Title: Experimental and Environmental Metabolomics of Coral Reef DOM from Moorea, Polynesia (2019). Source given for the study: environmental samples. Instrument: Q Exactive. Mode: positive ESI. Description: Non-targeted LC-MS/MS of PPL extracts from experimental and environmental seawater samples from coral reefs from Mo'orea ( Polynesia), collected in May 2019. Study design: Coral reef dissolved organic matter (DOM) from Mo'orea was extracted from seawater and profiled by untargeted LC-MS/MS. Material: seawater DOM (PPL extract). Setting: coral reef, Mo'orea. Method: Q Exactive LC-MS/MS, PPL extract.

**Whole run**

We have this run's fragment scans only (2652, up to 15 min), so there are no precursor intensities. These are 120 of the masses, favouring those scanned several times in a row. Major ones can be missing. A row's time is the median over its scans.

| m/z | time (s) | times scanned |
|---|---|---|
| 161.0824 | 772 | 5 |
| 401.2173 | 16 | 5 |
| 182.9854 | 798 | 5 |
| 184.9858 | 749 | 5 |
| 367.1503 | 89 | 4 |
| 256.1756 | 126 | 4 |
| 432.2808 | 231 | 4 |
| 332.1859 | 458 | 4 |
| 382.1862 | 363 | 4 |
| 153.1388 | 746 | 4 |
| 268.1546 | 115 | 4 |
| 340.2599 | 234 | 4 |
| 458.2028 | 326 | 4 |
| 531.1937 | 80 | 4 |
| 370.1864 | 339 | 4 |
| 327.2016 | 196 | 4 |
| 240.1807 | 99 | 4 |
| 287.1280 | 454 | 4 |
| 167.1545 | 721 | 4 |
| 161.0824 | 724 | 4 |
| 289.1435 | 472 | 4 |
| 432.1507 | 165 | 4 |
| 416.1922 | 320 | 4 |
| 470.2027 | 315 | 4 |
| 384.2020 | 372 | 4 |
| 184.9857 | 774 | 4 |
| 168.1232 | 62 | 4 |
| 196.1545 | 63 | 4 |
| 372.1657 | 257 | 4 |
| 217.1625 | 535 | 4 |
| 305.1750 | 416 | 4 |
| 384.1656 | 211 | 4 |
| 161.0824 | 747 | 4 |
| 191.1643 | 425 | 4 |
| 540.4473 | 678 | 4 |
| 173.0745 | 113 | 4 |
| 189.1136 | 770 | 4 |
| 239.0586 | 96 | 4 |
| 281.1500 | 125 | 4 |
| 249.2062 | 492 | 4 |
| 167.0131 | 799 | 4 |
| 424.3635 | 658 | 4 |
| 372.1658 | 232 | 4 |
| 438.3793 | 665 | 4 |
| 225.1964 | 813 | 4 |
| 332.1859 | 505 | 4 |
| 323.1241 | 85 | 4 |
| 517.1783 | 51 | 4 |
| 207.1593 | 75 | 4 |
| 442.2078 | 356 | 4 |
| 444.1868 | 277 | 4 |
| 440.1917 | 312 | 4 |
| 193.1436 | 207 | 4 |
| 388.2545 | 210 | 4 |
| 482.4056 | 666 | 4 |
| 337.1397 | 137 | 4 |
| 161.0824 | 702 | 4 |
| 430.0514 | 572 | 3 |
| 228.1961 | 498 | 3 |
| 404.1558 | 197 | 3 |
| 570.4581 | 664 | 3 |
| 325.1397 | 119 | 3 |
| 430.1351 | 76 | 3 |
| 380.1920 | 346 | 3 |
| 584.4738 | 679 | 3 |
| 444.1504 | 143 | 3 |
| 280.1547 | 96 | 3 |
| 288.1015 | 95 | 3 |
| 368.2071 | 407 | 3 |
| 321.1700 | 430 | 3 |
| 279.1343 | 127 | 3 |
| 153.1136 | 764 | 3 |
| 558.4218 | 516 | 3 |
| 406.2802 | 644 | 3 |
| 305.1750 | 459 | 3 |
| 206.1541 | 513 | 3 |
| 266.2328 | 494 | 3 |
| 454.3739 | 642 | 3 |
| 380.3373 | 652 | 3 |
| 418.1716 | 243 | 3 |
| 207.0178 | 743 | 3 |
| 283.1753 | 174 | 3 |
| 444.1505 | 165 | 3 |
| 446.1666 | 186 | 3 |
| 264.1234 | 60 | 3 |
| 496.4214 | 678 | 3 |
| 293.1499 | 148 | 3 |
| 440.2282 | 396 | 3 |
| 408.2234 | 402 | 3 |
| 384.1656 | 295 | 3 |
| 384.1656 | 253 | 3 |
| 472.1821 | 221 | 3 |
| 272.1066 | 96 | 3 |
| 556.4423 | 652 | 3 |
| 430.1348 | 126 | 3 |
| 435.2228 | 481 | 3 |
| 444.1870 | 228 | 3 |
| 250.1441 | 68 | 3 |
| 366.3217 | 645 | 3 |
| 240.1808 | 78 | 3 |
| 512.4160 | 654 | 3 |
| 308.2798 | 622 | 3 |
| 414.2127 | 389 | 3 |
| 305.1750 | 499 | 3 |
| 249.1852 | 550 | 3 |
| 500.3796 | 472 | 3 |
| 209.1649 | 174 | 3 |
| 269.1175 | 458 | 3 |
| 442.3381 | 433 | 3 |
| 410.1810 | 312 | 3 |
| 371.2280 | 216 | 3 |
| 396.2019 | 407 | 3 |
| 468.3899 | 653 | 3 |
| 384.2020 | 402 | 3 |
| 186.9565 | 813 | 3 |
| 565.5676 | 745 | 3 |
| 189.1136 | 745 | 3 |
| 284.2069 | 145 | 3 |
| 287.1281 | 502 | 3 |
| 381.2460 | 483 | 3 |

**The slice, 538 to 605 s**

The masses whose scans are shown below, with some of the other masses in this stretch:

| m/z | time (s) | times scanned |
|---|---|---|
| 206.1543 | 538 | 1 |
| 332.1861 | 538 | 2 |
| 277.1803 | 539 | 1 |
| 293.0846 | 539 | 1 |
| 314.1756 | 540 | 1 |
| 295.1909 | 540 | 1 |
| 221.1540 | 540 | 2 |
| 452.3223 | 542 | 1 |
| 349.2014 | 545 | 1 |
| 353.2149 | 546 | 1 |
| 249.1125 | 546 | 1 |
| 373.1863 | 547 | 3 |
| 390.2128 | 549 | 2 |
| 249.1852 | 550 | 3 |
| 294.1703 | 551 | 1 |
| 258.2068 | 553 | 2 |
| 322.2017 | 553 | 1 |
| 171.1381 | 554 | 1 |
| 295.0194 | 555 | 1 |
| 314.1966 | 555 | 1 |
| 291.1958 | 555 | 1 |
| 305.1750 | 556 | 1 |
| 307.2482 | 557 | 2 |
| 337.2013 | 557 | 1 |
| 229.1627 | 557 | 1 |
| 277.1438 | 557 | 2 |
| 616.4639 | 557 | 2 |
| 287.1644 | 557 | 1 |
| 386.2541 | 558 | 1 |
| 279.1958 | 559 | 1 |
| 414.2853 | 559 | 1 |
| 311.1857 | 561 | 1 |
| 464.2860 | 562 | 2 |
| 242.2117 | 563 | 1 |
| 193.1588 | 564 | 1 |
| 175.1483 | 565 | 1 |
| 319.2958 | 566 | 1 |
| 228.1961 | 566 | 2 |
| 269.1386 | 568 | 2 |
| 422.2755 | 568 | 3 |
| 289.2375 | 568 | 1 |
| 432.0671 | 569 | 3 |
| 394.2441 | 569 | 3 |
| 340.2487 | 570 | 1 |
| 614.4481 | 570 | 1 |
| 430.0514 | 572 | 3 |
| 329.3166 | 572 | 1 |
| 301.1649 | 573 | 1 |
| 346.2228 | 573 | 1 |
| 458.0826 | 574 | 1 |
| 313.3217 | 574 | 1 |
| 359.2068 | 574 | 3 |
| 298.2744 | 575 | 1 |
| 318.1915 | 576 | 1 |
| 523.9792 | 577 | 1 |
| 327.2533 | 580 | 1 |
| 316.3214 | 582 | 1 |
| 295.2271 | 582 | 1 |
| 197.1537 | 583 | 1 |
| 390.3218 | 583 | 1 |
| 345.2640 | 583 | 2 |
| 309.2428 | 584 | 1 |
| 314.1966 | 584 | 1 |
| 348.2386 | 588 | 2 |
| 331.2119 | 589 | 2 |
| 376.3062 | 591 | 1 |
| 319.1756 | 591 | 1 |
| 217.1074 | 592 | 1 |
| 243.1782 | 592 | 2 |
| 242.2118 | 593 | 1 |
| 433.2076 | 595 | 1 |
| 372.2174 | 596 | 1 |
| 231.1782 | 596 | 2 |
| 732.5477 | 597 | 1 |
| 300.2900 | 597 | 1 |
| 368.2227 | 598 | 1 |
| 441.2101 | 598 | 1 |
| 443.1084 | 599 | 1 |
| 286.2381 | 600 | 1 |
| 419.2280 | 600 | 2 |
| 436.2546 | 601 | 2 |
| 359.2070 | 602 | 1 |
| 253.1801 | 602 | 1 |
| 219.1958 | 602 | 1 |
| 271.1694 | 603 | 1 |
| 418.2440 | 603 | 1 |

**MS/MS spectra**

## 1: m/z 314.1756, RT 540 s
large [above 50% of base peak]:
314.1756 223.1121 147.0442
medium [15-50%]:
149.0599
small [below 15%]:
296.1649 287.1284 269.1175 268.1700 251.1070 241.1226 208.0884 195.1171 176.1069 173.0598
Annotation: The ion is C19H24NO3+.
Peaks:
- 147.0442 = C9H7O2+ (loss of C10H17NO)
- 149.0599 = C9H9O2+ (loss of C10H15NO)
- 173.0598 = C11H9O2+ (loss of C8H15NO)
- 176.1069 = C11H14NO+ (loss of C8H10O2)
- 195.1171 = C15H15+ (loss of C4H9NO3)
- 208.0884 = C15H12O+•
- 223.1121 = C16H15O+ (loss of C3H9NO2)
- 241.1226 = C16H17O2+ (loss of C3H7NO)
- 251.1070 = C17H15O2+
- 268.1700 = C18H22NO+ (loss of CH2O2)
- 269.1175 = C17H17O3+ (loss of C2H7N)
- 296.1649 = C19H22NO2+ (loss of H2O)
- 314.1756 = C19H24NO3+ precursor

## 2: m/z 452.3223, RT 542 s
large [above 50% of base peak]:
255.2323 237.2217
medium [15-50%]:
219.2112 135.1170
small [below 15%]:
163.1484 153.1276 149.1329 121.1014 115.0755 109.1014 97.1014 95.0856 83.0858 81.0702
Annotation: Ion C22H46NO8+, likely [M+NH4]+ of C22H42O8; structure open. Class: Fatty Acyls.
Peaks:
- 81.0702 = C6H9+
- 83.0858 = C6H11+
- 95.0856 = C7H11+
- 97.1014 = C7H13+
- 109.1014 = C8H13+
- 115.0755 = C6H11O2+
- 121.1014 = C9H13+
- 135.1170 = C10H15+
- 149.1329 = C11H17+
- 153.1276 = C10H17O+
- 163.1484 = C12H19+
- 219.2112 = C16H27+
- 237.2217 = C16H29O+
- 255.2323 = C16H31O2+ (loss of C6H15NO6)

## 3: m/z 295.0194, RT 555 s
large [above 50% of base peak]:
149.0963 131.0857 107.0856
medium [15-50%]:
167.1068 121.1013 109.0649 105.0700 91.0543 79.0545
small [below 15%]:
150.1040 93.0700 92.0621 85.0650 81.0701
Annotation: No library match. Formula: undetermined. Fragments with one fitting formula: 93.0700 C7H9+, 91.0543 C7H7+, 85.0650 C5H9O+, 81.0701 C6H9+, 79.0545 C6H7+.

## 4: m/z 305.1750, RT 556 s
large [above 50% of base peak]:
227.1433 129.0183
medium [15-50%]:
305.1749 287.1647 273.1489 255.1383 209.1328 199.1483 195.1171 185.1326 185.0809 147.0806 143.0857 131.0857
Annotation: The ion is C18H25O4+. This scan alone may not settle the call.
Peaks:
- 129.0183 = C5H5O4+ (loss of C13H20)
- 131.0857 = C10H11+ (loss of C8H14O4)
- 143.0857 = C11H11+ (loss of C7H14O4)
- 147.0806 = C10H11O+ (loss of C8H14O3)
- 185.0809 = C9H13O4+ (loss of C9H12)
- 185.1326 = C14H17+ (loss of C4H8O4)
- 195.1171 = C15H15+
- 199.1483 = C15H19+ (loss of C3H6O4)
- 209.1328 = C16H17+
- 227.1433 = C16H19O+ (loss of C2H6O3)
- 255.1383 = C17H19O2+
- 273.1489 = C17H21O3+ (loss of CH4O)
- 287.1647 = C18H23O3+ (loss of H2O)
- 305.1749 = C18H25O4+ precursor

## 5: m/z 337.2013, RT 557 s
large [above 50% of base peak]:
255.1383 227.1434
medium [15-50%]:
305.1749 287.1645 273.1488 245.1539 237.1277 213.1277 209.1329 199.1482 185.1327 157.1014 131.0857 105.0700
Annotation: Ion C19H29O5+, likely [M+H]+ of C19H28O5; structure open.
Peaks:
- 105.0700 = C8H9+
- 131.0857 = C10H11+
- 157.1014 = C12H13+ (loss of C7H16O5)
- 185.1327 = C14H17+ (loss of C5H12O5)
- 199.1482 = C15H19+ (loss of C4H10O5)
- 209.1329 = C16H17+
- 227.1434 = C16H19O+
- 237.1277 = C17H17O+
- 245.1539 = C16H21O2+ (loss of C3H8O3)
- 255.1383 = C17H19O2+
- 273.1488 = C17H21O3+
- 287.1645 = C18H23O3+
- 305.1749 = C18H25O4+ (loss of CH4O)

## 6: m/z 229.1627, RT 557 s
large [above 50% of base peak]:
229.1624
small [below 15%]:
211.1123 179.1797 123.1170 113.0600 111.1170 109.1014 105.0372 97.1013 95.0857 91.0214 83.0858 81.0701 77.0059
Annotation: Ion C13H25OS+, likely [M+H]+ of C13H24OS; structure open.
Peaks:
- 77.0059 = C2H5OS+ (loss of C11H20)
- 81.0701 = C6H9+ (loss of C7H16OS)
- 83.0858 = C6H11+ (loss of C7H14OS)
- 91.0214 = C3H7OS+ (loss of C10H18)
- 95.0857 = C7H11+ (loss of C6H14OS)
- 97.1013 = C7H13+ (loss of C6H12OS)
- 105.0372 = C4H9OS+ (loss of C9H16)
- 109.1014 = C8H13+ (loss of C5H12OS)
- 111.1170 = C8H15+ (loss of C5H10OS)
- 123.1170 = C9H15+ (loss of C4H10OS)
- 179.1797 = C13H23+ (loss of H2OS)
- 229.1624 = C13H25OS+ precursor

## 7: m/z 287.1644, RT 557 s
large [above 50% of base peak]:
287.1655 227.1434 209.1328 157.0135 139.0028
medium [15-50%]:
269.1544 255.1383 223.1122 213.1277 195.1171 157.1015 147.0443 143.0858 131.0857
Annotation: The ion is C18H23O3+.
Peaks:
- 131.0857 = C10H11+ (loss of C8H12O3)
- 143.0858 = C11H11+ (loss of C7H12O3)
- 147.0443 = C9H7O2+ (loss of C9H16O)
- 157.1015 = C12H13+ (loss of C6H10O3)
- 195.1171 = C15H15+ (loss of C3H8O3)
- 209.1328 = C16H17+ (loss of C2H6O3)
- 213.1277 = C15H17O+ (loss of C3H6O2)
- 223.1122 = C16H15O+
- 227.1434 = C16H19O+ (loss of C2H4O2)
- 255.1383 = C17H19O2+ (loss of CH4O)
- 269.1544 = C18H21O2+ (loss of H2O)
- 287.1655 = C18H23O3+ precursor

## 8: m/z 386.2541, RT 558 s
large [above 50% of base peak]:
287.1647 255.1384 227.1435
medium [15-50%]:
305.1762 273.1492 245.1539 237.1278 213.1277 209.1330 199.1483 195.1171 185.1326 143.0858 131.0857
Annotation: Ion C20H36NO6+, likely [M+NH4]+ of C20H32O6; structure open.
Peaks:
- 131.0857 = C10H11+
- 143.0858 = C11H11+
- 185.1326 = C14H17+
- 195.1171 = C15H15+
- 199.1483 = C15H19+
- 209.1330 = C16H17+
- 255.1384 = C17H19O2+
- 273.1492 = C17H21O3+
- 287.1647 = C18H23O3+

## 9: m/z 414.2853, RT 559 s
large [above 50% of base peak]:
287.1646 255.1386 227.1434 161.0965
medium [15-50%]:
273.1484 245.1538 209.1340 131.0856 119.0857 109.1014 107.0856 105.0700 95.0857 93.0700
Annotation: Ion C22H40NO6+, likely [M+NH4]+ of C22H36O6; structure open. This scan alone may not settle the call.
Chance of each structure for C22H36O6 [M+NH4]+:
- CC(C)(C)c1cc(CCC(=O)OCC(CO)(CO)CO)cc(C(C)(C)C)c1O 0.43
- something else 0.57
Peaks:
- 93.0700 = C7H9+
- 95.0857 = C7H11+
- 105.0700 = C8H9+
- 107.0856 = C8H11+
- 109.1014 = C8H13+
- 119.0857 = C9H11+
- 131.0856 = C10H11+
- 161.0965 = C11H13O+
- 227.1434 = C16H19O+

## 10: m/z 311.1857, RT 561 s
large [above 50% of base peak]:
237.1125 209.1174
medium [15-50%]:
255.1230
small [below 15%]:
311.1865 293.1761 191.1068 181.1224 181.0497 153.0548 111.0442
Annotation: Ion C17H27O5+, likely [M+H]+ of C17H26O5; structure open.
Peaks:
- 111.0442 = C6H7O2+
- 153.0548 = C8H9O3+ (loss of C9H18O2)
- 181.0497 = C9H9O4+ (loss of C8H18O)
- 191.1068 = C12H15O2+ (loss of C5H12O3)
- 209.1174 = C12H17O3+ (loss of C5H10O2)
- 237.1125 = C13H17O4+ (loss of C4H10O)
- 255.1230 = C13H19O5+ (loss of C4H8)
- 311.1865 = C17H27O5+ precursor

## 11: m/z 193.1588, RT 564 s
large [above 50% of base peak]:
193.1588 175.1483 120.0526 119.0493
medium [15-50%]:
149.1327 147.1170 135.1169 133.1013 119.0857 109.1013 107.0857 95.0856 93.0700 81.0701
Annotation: The ion is C13H21O+. May be an in-source fragment.
Peaks:
- 81.0701 = C6H9+ (loss of C7H12O)
- 93.0700 = C7H9+ (loss of C6H12O)
- 95.0856 = C7H11+ (loss of C6H10O)
- 107.0857 = C8H11+ (loss of C5H10O)
- 109.1013 = C8H13+ (loss of C5H8O)
- 119.0857 = C9H11+ (loss of C4H10O)
- 133.1013 = C10H13+ (loss of C3H8O)
- 135.1169 = C10H15+ (loss of C3H6O)
- 147.1170 = C11H15+ (loss of C2H6O)
- 149.1327 = C11H17+ (loss of C2H4O)
- 175.1483 = C13H19+ (loss of H2O)
- 193.1588 = C13H21O+ precursor

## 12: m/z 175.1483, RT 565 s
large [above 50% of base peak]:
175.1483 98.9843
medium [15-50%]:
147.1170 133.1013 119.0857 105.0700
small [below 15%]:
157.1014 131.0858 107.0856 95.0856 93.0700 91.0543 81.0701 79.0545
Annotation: The ion is C13H19+.
Chance of each structure for C13H20O [M+H-H2O]+:
- Ionone, CC(=O)C=CC1C(C)=CCCC1(C)C 0.10
- 2,4,7-Tridecatrienal, CCCCCC=CCC=CC=CC=O 0.06
- CCC=CC=CC=CC=CC(O)CC (in silico) 0.04
- 6-prop-1-en-2-yl-2,3,4,4a,5,6,7,8-octahydronaphthalen-2-ol, C=C(C)C1CCC2=CC(O)CCC2C1 0.04
- C=CC=CCC(O)C=CC=CCCC (in silico) 0.03
- something else 0.73
Peaks:
- 79.0545 = C6H7+ (loss of C7H12)
- 81.0701 = C6H9+ (loss of C7H10)
- 91.0543 = C7H7+ (loss of C6H12)
- 93.0700 = C7H9+ (loss of C6H10)
- 95.0856 = C7H11+ (loss of C6H8)
- 105.0700 = C8H9+ (loss of C5H10)
- 107.0856 = C8H11+ (loss of C5H8)
- 119.0857 = C9H11+ (loss of C4H8)
- 133.1013 = C10H13+ (loss of C3H6)
- 147.1170 = C11H15+ (loss of C2H4)
- 175.1483 = C13H19+ precursor

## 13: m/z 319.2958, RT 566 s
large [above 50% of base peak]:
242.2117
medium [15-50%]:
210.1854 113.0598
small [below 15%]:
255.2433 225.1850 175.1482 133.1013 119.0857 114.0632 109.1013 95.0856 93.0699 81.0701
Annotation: Tentative composition C17H39N2O3+. This ion alone may not settle the call.
Peaks:
- 95.0856 = C7H11+
- 113.0598 = C6H9O2+
- 242.2117 = C14H28NO2+
- 255.2433 = C15H31N2O+

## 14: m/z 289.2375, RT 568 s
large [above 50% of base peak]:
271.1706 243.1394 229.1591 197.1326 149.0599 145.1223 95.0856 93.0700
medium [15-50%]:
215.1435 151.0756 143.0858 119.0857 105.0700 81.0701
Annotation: Tentative composition C16H33O4+. This scan alone may not settle the call.

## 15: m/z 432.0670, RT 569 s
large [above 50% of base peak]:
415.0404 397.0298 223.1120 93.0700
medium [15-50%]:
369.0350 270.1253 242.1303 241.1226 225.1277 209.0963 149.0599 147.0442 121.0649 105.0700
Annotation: Tentative composition C18H19BrN5O3+.
Peaks:
- 93.0700 = C7H9+
- 105.0700 = C8H9+
- 121.0649 = C8H9O+
- 147.0442 = C9H7O2+
- 149.0599 = C9H9O2+
- 209.0963 = C15H13O+
- 369.0350 = C17H14BrN4O+ (loss of CH5NO2)
- 397.0298 = C18H14BrN4O2+ (loss of H2O + NH3)
- 415.0404 = C18H16BrN4O3+ (loss of NH3)

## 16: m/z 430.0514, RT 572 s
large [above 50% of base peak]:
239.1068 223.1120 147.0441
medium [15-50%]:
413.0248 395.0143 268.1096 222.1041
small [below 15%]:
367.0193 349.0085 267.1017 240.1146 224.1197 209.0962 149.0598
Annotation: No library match. Formula candidates: C21H17ClNO5S+, score 0.08. Neutral losses: NH3 to 413.0248, H2O + NH3 to 395.0143.

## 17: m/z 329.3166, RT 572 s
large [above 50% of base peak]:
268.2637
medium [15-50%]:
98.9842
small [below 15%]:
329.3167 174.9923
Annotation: [M+H]+ of C19H40N2O2; a weak lead is N,N-dimethyl-3-(tetradecanoylamino)propan-1-amine oxide, CCCCCCCCCCCCCC(=O)NCCC[N+](C)(C)[O-] or something close to it. Class: Fatty Acyls.
Peaks:
- 268.2637 = C17H34NO+ (loss of C2H7NO)
- 329.3167 = C19H41N2O2+ precursor

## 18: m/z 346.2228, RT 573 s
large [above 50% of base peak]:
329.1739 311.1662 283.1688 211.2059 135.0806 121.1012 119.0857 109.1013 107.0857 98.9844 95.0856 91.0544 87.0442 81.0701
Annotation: Ion C17H32NO6+, likely [M+NH4]+ of C17H28O6; structure open. This scan alone may not settle the call.
Peaks:
- 81.0701 = C6H9+
- 87.0442 = C4H7O2+
- 91.0544 = C7H7+
- 95.0856 = C7H11+
- 107.0857 = C8H11+
- 109.1013 = C8H13+
- 119.0857 = C9H11+
- 121.1012 = C9H13+
- 135.0806 = C9H11O+
- 211.2059 = C14H27O+ (loss of C3H5NO5)

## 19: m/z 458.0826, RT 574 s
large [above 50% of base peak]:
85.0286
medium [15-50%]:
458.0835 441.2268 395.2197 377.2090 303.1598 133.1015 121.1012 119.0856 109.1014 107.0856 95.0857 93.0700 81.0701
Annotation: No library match. Formula: undetermined. Fragments with one fitting formula: 133.1015 C10H13+, 121.1012 C9H13+, 119.0856 C9H11+, 109.1014 C8H13+, 107.0856 C8H11+, 95.0857 C7H11+, 93.0700 C7H9+, 85.0286 C4H5O2+, 81.0701 C6H9+.

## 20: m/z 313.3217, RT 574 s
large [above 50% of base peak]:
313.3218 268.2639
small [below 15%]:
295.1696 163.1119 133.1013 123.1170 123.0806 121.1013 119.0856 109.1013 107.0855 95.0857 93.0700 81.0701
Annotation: [M+H]+ of C19H40N2O; a weak lead is N-[3-(dimethylamino)propyl]tetradecanamide, CCCCCCCCCCCCCC(=O)NCCCN(C)C or something close to it. Class: Fatty Acyls.
Peaks:
- 81.0701 = C6H9+
- 95.0857 = C7H11+
- 109.1013 = C8H13+
- 268.2639 = C17H34NO+ (loss of C2H7N)
- 313.3218 = C19H41N2O+ precursor

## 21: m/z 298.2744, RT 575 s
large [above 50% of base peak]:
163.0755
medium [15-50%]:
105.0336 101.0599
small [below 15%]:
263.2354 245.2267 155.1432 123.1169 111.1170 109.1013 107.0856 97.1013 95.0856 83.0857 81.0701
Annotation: The ion is C18H36NO2+.

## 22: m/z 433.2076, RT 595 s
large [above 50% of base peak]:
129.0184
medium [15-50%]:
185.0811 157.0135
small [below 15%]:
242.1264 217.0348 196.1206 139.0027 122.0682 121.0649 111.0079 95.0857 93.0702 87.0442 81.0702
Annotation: Ion C20H33O10+, likely [M+H]+ of C20H32O10; structure open.
Peaks:
- 87.0442 = C4H7O2+
- 93.0702 = C7H9+
- 111.0079 = C5H3O3+
- 121.0649 = C8H9O+
- 129.0184 = C5H5O4+
- 157.0135 = C6H5O5+
- 185.0811 = C9H13O4+
- 217.0348 = C8H9O7+

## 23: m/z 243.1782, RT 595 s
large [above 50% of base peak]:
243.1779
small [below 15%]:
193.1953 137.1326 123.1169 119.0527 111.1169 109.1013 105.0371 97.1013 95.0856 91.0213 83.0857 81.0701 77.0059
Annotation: Ion C14H27OS+, likely [M+H]+ of C14H26OS; structure open.
Peaks:
- 77.0059 = C2H5OS+ (loss of C12H22)
- 81.0701 = C6H9+ (loss of C8H18OS)
- 83.0857 = C6H11+ (loss of C8H16OS)
- 91.0213 = C3H7OS+ (loss of C11H20)
- 95.0856 = C7H11+ (loss of C7H16OS)
- 97.1013 = C7H13+ (loss of C7H14OS)
- 105.0371 = C4H9OS+ (loss of C10H18)
- 109.1013 = C8H13+ (loss of C6H14OS)
- 111.1169 = C8H15+ (loss of C6H12OS)
- 119.0527 = C5H11OS+ (loss of C9H16)
- 123.1169 = C9H15+ (loss of C5H12OS)
- 137.1326 = C10H17+ (loss of C4H10OS)
- 193.1953 = C14H25+ (loss of H2OS)
- 243.1779 = C14H27OS+ precursor

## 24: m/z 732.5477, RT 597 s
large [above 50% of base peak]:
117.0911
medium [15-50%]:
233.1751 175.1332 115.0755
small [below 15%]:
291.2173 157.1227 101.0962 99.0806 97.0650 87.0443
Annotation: Likely PPG (12), CC(O)COC(C)COC(C)COC(C)COC(C)COC(C)COC(C)COC(C)COC(C)COC(C)COC(C)COC(C)CO (C36H74O13, [M+NH4]+). Class: Organooxygen compounds.
Chance of each structure for C36H74O13 [M+NH4]+:
- PPG (12), CC(O)COC(C)COC(C)COC(C)COC(C)COC(C)COC(C)COC(C)COC(C)COC(C)COC(C)COC(C)CO 0.89
- something else 0.11
Peaks:
- 99.0806 = C6H11O+
- 101.0962 = C6H13O+
- 115.0755 = C6H11O2+
- 117.0911 = C6H13O2+
- 175.1332 = C9H19O3+
- 233.1751 = C12H25O4+
- 291.2173 = C15H31O5+

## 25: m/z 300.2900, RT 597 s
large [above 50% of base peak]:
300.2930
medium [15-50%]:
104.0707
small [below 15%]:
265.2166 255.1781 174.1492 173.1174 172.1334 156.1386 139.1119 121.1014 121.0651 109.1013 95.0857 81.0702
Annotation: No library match. Formula: undetermined. Fragments with one fitting formula: 174.1492 C9H20NO2+, 172.1334 C9H18NO2+, 156.1386 C9H18NO+, 104.0707 C4H10NO2+, 95.0857 C7H11+, 81.0702 C6H9+.

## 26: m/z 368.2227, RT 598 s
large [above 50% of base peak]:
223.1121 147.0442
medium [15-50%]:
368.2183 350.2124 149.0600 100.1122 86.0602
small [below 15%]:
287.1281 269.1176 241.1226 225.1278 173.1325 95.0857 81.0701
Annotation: The ion is C23H30NO3+.
Peaks:
- 81.0701 = C6H9+
- 86.0602 = C4H8NO+
- 95.0857 = C7H11+
- 100.1122 = C6H14N+
- 147.0442 = C9H7O2+
- 149.0600 = C9H9O2+
- 173.1325 = C13H17+ (loss of C10H13NO3)
- 223.1121 = C16H15O+ (loss of C7H15NO2)
- 225.1278 = C16H17O+ (loss of C7H13NO2)
- 241.1226 = C16H17O2+ (loss of C7H13NO)
- 269.1176 = C17H17O3+ (loss of C6H13N)
- 350.2124 = C23H28NO2+ (loss of H2O)
- 368.2183 = C23H30NO3+ precursor

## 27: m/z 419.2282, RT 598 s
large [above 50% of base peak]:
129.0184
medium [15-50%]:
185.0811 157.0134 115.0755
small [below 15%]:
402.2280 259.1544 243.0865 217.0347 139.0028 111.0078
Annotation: [M+H]+ of C20H34O9; a weak lead is CCCCOC(=O)COC(=O)CC(O)(CC(=O)OCCCC)C(=O)OCCCC or something close to it. Class: Carboxylic acids and derivatives.
Peaks:
- 115.0755 = C6H11O2+
- 129.0184 = C5H5O4+
- 157.0134 = C6H5O5+
- 185.0811 = C9H13O4+

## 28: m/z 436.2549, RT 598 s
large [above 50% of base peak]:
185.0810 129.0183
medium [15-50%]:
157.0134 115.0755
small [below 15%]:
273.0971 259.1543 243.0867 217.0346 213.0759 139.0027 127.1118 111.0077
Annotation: Elutes with scan 27, and together they fit one molecule, C20H34O9, as [M+H]+ there and [M+NH4]+ here. [M+NH4]+ of C20H34O9; a weak lead is CCCCOC(=O)COC(=O)CC(O)(CC(=O)OCCCC)C(=O)OCCCC or something close to it. Class: Carboxylic acids and derivatives.
Peaks:
- 115.0755 = C6H11O2+
- 129.0183 = C5H5O4+
- 157.0134 = C6H5O5+
- 185.0810 = C9H13O4+
- 217.0346 = C8H9O7+
- 259.1543 = C13H23O5+ (loss of C7H15NO4)

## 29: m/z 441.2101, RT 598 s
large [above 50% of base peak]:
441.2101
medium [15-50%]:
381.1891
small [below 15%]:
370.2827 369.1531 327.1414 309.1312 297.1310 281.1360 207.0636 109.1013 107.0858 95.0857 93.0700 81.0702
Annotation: Appears at about the same time as scan 27, and together they fit one molecule, C20H34O9, as [M+H]+ there and [M+Na]+ here. The ion is then C20H34NaO9+.
Peaks:
- 81.0702 = C6H9+
- 93.0700 = C7H9+
- 95.0857 = C7H11+
- 107.0858 = C8H11+
- 109.1013 = C8H13+
- 207.0636 = C9H12NaO4+
- 281.1360 = C13H22NaO5+ (loss of C7H12O4)
- 297.1310 = C13H22NaO6+ (loss of C7H12O3)
- 309.1312 = C14H22NaO6+ (loss of C6H12O3)
- 327.1414 = C14H24NaO7+ (loss of C6H10O2)
- 369.1531 = C16H26NaO8+ (loss of C4H8O)
- 381.1891 = C18H30NaO7+ (loss of C2H4O2)
- 441.2101 = C20H34NaO9+ precursor

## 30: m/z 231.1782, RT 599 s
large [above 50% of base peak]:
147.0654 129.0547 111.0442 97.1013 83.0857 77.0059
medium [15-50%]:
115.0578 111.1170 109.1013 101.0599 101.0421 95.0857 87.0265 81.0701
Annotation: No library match. Formula candidates: C13H27OS+, score 0.34. Fragments with one fitting formula: 111.1170 C8H15+, 97.1013 C7H13+, 83.0857 C6H11+.

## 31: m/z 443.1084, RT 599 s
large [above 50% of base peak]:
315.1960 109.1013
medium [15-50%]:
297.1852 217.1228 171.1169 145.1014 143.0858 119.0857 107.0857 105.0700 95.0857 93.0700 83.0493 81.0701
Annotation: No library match. Formula: undetermined. Fragments with one fitting formula: 171.1169 C13H15+, 145.1014 C11H13+, 143.0858 C11H11+, 119.0857 C9H11+, 109.1013 C8H13+, 107.0857 C8H11+, 105.0700 C8H9+, 95.0857 C7H11+, 93.0700 C7H9+, 83.0493 C5H7O+, 81.0701 C6H9+.

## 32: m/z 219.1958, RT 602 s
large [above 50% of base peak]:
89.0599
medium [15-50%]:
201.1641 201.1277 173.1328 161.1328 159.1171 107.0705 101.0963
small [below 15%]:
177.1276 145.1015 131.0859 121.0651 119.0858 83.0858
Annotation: [M+H]+ of C12H26O3; a weak lead is 1-[2-(2-butoxyethoxy)ethoxy]butane, CCCCOCCOCCOCCCC or something close to it. Class: Organooxygen compounds.
Peaks:
- 83.0858 = C6H11+
- 101.0963 = C6H13O+ (loss of C6H14O2)
- 107.0705 = C4H11O3+ (loss of C8H16)

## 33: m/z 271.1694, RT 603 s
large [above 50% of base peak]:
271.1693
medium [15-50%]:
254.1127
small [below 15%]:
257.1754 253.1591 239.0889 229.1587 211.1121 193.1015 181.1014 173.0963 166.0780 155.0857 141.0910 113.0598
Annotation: The ion is C18H23O2+.

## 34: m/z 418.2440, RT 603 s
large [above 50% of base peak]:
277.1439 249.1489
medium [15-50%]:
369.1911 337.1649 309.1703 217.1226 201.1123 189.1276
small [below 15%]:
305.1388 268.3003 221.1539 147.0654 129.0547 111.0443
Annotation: Ion C20H36NO8+, likely [M+NH4]+ of C20H32O8; structure open.
Peaks:
- 111.0443 = C6H7O2+
- 129.0547 = C6H9O3+
- 147.0654 = C6H11O4+
- 189.1276 = C13H17O+
- 201.1123 = C10H17O4+
- 217.1226 = C14H17O2+
- 221.1539 = C14H21O2+ (loss of C6H15NO6)
- 305.1388 = C17H21O5+
- 309.1703 = C17H25O5+
- 337.1649 = C18H25O6+
- 369.1911 = C19H29O7+

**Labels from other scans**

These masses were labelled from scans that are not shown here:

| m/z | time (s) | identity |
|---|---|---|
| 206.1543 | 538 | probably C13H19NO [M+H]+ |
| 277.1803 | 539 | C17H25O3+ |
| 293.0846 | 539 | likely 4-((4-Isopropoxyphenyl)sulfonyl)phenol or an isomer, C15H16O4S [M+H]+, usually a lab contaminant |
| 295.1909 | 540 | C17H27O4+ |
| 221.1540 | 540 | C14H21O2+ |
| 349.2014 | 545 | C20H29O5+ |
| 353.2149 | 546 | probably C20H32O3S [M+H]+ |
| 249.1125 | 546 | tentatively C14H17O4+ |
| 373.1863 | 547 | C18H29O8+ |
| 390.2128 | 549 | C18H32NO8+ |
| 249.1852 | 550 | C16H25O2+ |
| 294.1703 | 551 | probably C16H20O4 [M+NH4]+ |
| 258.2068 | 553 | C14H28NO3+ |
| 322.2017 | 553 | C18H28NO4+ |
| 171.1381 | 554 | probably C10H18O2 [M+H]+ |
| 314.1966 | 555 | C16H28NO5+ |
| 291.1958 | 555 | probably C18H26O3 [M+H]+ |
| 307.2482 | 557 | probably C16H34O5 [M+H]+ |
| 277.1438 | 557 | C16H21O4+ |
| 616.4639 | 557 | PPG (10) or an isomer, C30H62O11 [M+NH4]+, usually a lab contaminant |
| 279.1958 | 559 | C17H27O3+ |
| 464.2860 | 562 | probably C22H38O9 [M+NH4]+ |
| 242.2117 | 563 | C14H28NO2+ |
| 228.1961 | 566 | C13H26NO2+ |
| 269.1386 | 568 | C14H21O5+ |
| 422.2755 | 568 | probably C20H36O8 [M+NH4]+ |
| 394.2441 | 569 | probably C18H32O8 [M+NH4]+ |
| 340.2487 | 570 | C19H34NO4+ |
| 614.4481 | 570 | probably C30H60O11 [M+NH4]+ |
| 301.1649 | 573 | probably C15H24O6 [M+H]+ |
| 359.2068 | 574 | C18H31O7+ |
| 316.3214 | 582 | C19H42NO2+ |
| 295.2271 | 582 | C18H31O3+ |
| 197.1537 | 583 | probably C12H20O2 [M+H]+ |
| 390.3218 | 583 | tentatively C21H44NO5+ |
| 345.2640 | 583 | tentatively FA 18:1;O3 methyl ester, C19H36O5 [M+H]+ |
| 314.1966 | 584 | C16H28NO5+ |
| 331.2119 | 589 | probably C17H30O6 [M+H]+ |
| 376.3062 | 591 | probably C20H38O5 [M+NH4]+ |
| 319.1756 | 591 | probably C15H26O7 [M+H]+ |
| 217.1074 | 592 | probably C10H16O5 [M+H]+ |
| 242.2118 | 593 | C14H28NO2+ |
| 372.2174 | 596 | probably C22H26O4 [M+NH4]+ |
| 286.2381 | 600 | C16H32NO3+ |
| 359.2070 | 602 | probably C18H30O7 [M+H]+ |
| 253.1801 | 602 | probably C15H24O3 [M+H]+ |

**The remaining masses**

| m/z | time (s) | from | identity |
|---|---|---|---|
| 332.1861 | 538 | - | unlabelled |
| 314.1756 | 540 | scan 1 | C19H24NO3+ |
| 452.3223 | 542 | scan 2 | probably C22H42O8 [M+NH4]+ |
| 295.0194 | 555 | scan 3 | unlabelled |
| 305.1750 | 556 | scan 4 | probably C18H25O4+ |
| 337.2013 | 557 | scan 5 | probably C19H28O5 [M+H]+ |
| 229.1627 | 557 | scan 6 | probably C13H24OS [M+H]+ |
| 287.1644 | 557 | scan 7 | C18H23O3+ |
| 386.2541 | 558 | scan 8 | probably C20H32O6 [M+NH4]+ |
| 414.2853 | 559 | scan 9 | probably C22H36O6 [M+NH4]+ |
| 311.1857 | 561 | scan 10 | probably C17H26O5 [M+H]+ |
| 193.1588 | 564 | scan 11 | C13H21O+ |
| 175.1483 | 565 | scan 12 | C13H19+ |
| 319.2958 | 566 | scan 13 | tentatively C17H39N2O3+ |
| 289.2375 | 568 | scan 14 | tentatively C16H33O4+ |
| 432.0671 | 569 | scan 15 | tentatively C18H19BrN5O3+ |
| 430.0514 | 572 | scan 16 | unlabelled |
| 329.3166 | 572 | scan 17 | tentatively N,N-dimethyl-3-(tetradecanoylamino)propan-1-amine oxide or an isomer, C19H40N2O2 [M+H]+, usually a lab contaminant |
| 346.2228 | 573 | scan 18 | probably C17H28O6 [M+NH4]+ |
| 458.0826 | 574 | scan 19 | unlabelled |
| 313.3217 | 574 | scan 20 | tentatively N-[3-(dimethylamino)propyl]tetradecanamide or an isomer, C19H40N2O [M+H]+, usually a lab contaminant |
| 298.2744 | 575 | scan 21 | probably C18H36NO2+ |
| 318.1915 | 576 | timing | probably [M+NH4]+ of the molecule that gives 301.1649 (C15H24O6) |
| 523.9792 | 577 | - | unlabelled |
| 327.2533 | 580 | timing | probably [M+H-H2O]+ of the molecule that gives 345.2640 (tentatively FA 18:1;O3 methyl ester) |
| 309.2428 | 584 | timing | probably [M+H-2H2O]+ of the molecule that gives 345.2640 (tentatively FA 18:1;O3 methyl ester) |
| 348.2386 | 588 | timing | probably [M+NH4]+ of the molecule that gives 331.2119 (C17H30O6) |
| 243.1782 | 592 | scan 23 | probably C14H26OS [M+H]+ |
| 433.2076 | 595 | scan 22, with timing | probably [2M+H]+ of the molecule that gives 217.1074 (C10H16O5) |
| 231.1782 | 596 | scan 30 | unlabelled |
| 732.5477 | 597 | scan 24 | likely PPG (12), C36H74O13 [M+NH4]+, usually a lab contaminant |
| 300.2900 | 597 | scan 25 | unlabelled |
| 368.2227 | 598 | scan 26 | C23H30NO3+ |
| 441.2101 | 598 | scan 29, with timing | probably [M+Na]+ of the molecule that gives 419.2280 (C20H34O9), usually a lab contaminant |
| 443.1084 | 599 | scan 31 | unlabelled |
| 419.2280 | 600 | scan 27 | tentatively CCCCOC(=O)COC(=O)CC(O)(CC(=O)OCCCC)C(=O)OCCCC or an isomer, C20H34O9 [M+H]+, usually a lab contaminant |
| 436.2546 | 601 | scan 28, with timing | probably [M+NH4]+ of the molecule that gives 419.2280 (C20H34O9), usually a lab contaminant |
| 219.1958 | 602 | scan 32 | tentatively 1-[2-(2-butoxyethoxy)ethoxy]butane or an isomer, C12H26O3 [M+H]+, usually a lab contaminant |
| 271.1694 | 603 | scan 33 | probably C18H23O2+ |
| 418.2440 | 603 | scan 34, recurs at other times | probably C20H32O8 [M+NH4]+ (perhaps background, or a peak's tail) |

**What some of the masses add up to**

- At 573 s, 2 masses probably come from one molecule, C15H24O6: 301.1649 [M+H]+ and 318.1915 [M+NH4]+.
- At 583 s, 3 masses probably come from one molecule, tentatively FA 18:1;O3 methyl ester (C19H36O5): 345.2640 [M+H]+, 327.2533 [M+H-H2O]+ and 309.2428 [M+H-2H2O]+.
- At 589 s, 2 masses probably come from one molecule, C17H30O6: 331.2119 [M+H]+ and 348.2386 [M+NH4]+.
- At 592 s, 2 masses probably come from one molecule, C10H16O5: 217.1074 [M+H]+ and 433.2076 [2M+H]+.
- At 600 s, 3 masses probably come from one molecule, tentatively CCCCOC(=O)COC(=O)CC(O)(CC(=O)OCCCC)C(=O)OCCCC or an isomer (C20H34O9), usually a lab contaminant: 419.2280 [M+H]+, 441.2101 [M+Na]+ and 436.2546 [M+NH4]+.